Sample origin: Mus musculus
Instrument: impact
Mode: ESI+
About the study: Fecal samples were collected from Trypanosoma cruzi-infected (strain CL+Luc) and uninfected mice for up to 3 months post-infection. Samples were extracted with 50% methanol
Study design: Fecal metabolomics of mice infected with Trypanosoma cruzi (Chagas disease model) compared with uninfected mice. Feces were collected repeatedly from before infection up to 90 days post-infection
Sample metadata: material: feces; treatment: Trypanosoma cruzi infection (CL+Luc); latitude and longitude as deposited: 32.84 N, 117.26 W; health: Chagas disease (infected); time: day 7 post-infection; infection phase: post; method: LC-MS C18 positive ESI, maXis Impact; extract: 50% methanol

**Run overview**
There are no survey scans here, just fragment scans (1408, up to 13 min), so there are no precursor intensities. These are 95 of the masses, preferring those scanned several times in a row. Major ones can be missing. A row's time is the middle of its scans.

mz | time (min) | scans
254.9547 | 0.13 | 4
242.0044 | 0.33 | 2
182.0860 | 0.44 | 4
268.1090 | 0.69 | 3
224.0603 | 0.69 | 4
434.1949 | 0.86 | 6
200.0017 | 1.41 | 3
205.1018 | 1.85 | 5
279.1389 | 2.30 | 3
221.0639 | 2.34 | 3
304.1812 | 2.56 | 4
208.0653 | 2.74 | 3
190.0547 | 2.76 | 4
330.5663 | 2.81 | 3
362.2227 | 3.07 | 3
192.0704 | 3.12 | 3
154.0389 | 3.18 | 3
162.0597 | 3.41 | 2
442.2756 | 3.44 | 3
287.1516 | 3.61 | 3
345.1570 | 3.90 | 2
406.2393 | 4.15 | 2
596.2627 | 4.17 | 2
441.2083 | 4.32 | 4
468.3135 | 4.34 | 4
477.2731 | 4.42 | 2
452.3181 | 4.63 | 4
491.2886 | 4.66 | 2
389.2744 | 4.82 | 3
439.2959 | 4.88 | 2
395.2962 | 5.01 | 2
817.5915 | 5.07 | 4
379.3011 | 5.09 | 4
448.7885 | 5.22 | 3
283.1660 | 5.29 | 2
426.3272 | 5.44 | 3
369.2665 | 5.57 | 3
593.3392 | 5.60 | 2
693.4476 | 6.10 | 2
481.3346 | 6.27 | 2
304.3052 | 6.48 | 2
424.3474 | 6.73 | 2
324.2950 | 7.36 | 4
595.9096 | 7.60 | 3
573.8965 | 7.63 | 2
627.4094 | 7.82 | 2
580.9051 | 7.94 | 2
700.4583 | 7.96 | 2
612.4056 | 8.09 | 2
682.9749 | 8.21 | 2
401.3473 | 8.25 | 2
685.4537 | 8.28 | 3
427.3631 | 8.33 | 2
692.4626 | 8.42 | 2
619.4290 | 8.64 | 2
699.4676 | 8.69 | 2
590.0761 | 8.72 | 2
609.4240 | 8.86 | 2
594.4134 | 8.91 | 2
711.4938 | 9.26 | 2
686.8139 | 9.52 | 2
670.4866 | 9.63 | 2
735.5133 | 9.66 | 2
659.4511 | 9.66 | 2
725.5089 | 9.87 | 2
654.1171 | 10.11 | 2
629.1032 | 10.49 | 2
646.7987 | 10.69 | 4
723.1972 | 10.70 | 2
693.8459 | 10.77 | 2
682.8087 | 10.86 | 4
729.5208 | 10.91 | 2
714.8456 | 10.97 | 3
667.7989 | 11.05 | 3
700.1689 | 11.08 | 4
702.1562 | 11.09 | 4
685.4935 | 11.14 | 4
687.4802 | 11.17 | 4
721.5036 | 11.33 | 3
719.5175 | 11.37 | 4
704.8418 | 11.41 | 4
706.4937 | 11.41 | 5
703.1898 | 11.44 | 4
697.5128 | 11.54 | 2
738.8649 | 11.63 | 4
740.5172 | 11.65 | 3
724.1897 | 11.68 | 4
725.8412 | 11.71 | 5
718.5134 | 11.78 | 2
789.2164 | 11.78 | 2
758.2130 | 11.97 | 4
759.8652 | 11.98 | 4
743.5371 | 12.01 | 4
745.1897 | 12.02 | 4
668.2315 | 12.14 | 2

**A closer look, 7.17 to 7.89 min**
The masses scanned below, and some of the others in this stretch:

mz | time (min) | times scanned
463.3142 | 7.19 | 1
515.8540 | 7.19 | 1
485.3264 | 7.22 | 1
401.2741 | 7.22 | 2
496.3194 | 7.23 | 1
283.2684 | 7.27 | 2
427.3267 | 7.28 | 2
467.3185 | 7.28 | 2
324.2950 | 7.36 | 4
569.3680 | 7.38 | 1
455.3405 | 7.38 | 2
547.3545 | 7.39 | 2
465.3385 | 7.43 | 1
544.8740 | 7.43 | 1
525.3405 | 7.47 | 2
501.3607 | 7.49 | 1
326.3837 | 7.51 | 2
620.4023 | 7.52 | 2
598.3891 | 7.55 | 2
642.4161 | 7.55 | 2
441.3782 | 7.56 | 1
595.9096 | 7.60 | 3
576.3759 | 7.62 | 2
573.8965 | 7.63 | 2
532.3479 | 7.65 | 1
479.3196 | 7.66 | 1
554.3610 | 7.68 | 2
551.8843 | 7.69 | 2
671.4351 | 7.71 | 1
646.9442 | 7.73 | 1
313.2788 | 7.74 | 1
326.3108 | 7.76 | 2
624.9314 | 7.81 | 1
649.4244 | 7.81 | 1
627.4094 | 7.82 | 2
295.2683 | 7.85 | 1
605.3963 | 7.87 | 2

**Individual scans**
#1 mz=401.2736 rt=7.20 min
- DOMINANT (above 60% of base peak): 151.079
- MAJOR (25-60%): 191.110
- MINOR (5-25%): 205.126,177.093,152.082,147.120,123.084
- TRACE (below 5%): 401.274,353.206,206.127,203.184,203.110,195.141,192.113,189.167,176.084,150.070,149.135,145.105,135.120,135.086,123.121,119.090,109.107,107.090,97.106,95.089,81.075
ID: Tentative composition C25H37O4+. This scan alone may not settle the call. Much of the strong signal is not assigned to this ion.

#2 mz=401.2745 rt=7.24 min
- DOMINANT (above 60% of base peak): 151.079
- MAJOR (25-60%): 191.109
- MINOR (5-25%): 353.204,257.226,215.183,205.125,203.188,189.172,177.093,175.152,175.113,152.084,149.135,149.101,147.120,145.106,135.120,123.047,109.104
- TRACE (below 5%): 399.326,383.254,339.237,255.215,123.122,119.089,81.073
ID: Tentative composition C25H37O4+. This scan alone may not settle the call. Much of the strong signal is not assigned to this ion.

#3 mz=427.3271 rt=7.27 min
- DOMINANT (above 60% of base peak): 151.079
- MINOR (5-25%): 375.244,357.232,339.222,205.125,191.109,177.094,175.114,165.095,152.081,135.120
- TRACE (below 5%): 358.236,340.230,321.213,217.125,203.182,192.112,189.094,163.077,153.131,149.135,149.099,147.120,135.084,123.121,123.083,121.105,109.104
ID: Ion C28H43O3+, likely [M+H]+ of C28H42O3; structure open. Much of the strong signal is not assigned to this ion.

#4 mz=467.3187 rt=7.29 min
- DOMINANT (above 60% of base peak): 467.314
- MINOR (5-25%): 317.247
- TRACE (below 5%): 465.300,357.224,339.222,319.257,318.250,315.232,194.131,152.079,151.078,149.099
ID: Tentative composition C28H44NaO4+. This scan alone may not settle the call.

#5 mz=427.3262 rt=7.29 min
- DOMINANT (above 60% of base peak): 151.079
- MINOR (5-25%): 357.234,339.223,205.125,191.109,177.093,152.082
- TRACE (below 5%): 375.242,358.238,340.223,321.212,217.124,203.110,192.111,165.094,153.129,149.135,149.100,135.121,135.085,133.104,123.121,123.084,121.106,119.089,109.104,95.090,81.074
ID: Ion C28H43O3+, likely [M+H]+ of C28H42O3; structure open. Much of the strong signal is not assigned to this ion.

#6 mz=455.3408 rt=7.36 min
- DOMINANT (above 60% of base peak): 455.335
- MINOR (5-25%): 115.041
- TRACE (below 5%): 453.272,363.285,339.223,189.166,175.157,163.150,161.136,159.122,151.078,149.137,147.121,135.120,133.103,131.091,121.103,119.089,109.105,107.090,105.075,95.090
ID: Tentative composition C24H48NaO6+. This scan alone may not settle the call.

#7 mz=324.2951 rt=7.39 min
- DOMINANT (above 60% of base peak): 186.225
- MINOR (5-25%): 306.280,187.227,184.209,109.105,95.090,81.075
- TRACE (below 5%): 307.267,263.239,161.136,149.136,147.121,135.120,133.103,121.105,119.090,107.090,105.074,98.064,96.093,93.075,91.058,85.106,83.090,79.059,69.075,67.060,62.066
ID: Probably NAE 18:2, C20H37NO2, as [M+H]+.
Peak formulas, by exact mass: m/z 186.225 C12H28N+; m/z 306.280 C20H36NO+ loss of H2O

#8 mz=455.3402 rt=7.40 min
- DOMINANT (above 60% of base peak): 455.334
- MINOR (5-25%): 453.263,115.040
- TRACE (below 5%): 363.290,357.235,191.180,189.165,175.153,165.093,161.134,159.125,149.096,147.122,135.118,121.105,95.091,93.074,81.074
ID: Ion C24H48NaO6+, likely [M+Na]+ of C24H48O6; structure open. This scan alone may not settle the call.
Peak formulas, by exact mass: m/z 115.040 C5H7O3+; m/z 135.118 C10H15+; m/z 149.096 C10H13O+; m/z 161.134 C12H17+; m/z 165.093 C10H13O2+; m/z 189.165 C14H21+; m/z 455.334 C24H48NaO6+ precursor

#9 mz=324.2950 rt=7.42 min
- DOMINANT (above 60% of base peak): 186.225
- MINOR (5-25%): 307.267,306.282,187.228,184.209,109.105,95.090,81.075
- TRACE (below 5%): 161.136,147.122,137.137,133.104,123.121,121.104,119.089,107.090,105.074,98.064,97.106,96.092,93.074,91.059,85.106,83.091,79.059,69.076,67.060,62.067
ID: Ion formula C20H38NO2+; adduct and structure open. Much of the strong signal is not assigned to this ion.

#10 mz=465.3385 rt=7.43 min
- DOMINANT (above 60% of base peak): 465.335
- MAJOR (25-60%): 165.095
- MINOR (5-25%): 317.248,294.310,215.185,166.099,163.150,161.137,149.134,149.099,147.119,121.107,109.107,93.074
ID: Tentative composition C29H46NaO3+. Another ion of the same compound would help confirm this.

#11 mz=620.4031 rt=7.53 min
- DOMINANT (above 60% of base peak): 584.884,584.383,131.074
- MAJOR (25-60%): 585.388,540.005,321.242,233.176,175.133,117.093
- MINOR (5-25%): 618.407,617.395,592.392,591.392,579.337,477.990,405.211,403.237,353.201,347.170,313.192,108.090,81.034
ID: Precursor loses 2 H2O to 584.383. No formula scored well. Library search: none.

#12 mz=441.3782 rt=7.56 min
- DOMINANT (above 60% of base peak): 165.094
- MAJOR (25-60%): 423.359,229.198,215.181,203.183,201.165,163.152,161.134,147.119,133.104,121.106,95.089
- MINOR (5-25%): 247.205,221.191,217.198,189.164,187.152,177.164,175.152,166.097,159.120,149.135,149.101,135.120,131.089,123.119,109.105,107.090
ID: Ion formula C30H49O2+; adduct and structure open. This scan alone may not settle the call. Much of the strong signal is not assigned to this ion.

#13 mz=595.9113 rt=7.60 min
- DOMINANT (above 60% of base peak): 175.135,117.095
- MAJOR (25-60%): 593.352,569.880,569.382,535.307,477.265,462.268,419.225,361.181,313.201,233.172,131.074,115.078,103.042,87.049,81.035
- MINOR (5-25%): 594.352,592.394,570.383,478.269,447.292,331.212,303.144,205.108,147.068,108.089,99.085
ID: No formula scored well. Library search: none.

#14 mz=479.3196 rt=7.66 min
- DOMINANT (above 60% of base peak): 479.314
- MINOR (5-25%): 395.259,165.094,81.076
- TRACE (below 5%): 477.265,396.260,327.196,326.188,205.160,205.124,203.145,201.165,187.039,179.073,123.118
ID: Tentative composition C29H44NaO4+. This scan alone may not settle the call.
Possible structures for C29H44O4 [M+Na]+ (probability): 0.26 Callystatin A, CCC(C=CC1CC=CC(=O)O1)=CC(C)CC=CC(C)=CC(C)C(=O)C(C)C(O)C(C)CC; 0.04 COc1cc(C)c(OC)c(CC=C(C)CCC=C(C)CCCC(C)C(=O)CC2OC2(C)C)c1; 0.70 other
Peak formulas, by exact mass: m/z 123.118 C9H15+; m/z 179.073 C10H11O3+; m/z 201.165 C15H21+; m/z 203.145 C14H19O+; m/z 205.124 C13H17O2+; m/z 205.160 C14H21O+; m/z 479.314 C29H44NaO4+ precursor

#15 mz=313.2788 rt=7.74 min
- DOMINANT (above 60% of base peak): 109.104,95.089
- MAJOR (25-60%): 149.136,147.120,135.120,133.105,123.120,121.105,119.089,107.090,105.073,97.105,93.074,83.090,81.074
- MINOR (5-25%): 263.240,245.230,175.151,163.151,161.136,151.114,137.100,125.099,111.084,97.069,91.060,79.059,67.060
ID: No formula scored well. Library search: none.

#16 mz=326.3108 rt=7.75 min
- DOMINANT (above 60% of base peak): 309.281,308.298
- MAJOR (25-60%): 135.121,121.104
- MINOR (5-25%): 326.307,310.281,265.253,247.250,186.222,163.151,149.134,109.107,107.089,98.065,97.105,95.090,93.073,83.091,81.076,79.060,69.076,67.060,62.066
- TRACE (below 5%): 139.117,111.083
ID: Ion C20H40NO2+, likely [M+H]+ of C20H39NO2; structure open.
Peak formulas, by exact mass: m/z 149.134 C11H17+; m/z 186.222 C12H28N+; m/z 265.253 C18H33O+ loss of C2H7NO; m/z 308.298 C20H38NO+ loss of H2O; m/z 309.281 C20H37O2+ loss of NH3; m/z 326.307 C20H40NO2+ precursor

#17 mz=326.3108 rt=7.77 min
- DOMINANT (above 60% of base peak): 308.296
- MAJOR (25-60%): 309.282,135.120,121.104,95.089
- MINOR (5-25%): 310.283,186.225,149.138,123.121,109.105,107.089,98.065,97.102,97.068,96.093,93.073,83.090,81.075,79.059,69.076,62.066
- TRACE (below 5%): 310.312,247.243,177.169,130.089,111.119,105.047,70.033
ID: Tentative composition C20H40NO2+. Much of the strong signal is not assigned to this ion.

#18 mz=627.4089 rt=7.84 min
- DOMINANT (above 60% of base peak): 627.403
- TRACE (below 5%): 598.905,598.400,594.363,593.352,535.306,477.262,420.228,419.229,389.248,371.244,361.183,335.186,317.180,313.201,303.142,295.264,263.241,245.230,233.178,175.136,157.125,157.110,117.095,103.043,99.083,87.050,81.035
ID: No formula scored well. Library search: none.

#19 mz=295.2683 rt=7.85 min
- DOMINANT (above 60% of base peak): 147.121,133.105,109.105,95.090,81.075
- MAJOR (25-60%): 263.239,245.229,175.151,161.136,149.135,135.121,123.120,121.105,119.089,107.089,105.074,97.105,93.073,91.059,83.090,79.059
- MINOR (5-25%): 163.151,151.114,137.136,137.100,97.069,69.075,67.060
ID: No formula scored well. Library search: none.

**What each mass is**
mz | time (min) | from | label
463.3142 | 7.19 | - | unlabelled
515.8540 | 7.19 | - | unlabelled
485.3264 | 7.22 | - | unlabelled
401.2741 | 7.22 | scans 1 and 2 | tentatively C25H37O4+ (the spectrum may be mixed)
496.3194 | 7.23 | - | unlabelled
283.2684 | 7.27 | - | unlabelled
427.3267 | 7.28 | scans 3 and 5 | probably C28H42O3 [M+H]+ (the spectrum may be mixed)
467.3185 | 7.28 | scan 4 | tentatively C28H44NaO4+
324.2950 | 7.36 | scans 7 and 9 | likely NAE 18:2, C20H37NO2 [M+H]+
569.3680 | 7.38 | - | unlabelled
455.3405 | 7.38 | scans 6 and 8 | probably C24H48O6 [M+Na]+
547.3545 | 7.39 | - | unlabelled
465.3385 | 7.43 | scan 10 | tentatively C29H46NaO3+
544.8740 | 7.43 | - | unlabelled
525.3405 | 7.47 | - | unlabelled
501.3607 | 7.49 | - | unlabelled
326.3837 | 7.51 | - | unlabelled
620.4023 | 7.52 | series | probably a PEG-type polymer or detergent, one of a series with steps of C2H4O
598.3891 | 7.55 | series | probably a PEG-type polymer or detergent, one of a series with steps of C2H4O
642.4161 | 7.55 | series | probably a PEG-type polymer or detergent, one of a series with steps of C2H4O
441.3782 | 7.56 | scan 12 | probably C30H49O2+ (the spectrum may be mixed)
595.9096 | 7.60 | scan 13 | unlabelled
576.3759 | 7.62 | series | probably a PEG-type polymer or detergent, one of a series with steps of C2H4O
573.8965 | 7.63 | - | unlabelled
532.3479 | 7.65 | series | probably a PEG-type polymer or detergent, one of a series with steps of C2H4O
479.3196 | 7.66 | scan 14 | tentatively C29H44NaO4+
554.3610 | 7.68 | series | probably a PEG-type polymer or detergent, one of a series with steps of C2H4O
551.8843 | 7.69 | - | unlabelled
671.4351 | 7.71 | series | probably a PEG-type polymer or detergent, one of a series with steps of C2H4O
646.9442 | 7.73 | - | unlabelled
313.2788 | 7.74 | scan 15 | unlabelled
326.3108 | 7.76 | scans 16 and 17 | probably C20H39NO2 [M+H]+
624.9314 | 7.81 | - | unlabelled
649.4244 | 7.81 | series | probably a PEG-type polymer or detergent, one of a series with steps of C2H4O
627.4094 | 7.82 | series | probably a PEG-type polymer or detergent, one of a series with steps of C2H4O
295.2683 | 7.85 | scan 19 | unlabelled
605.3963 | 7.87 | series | probably a PEG-type polymer or detergent, one of a series with steps of C2H4O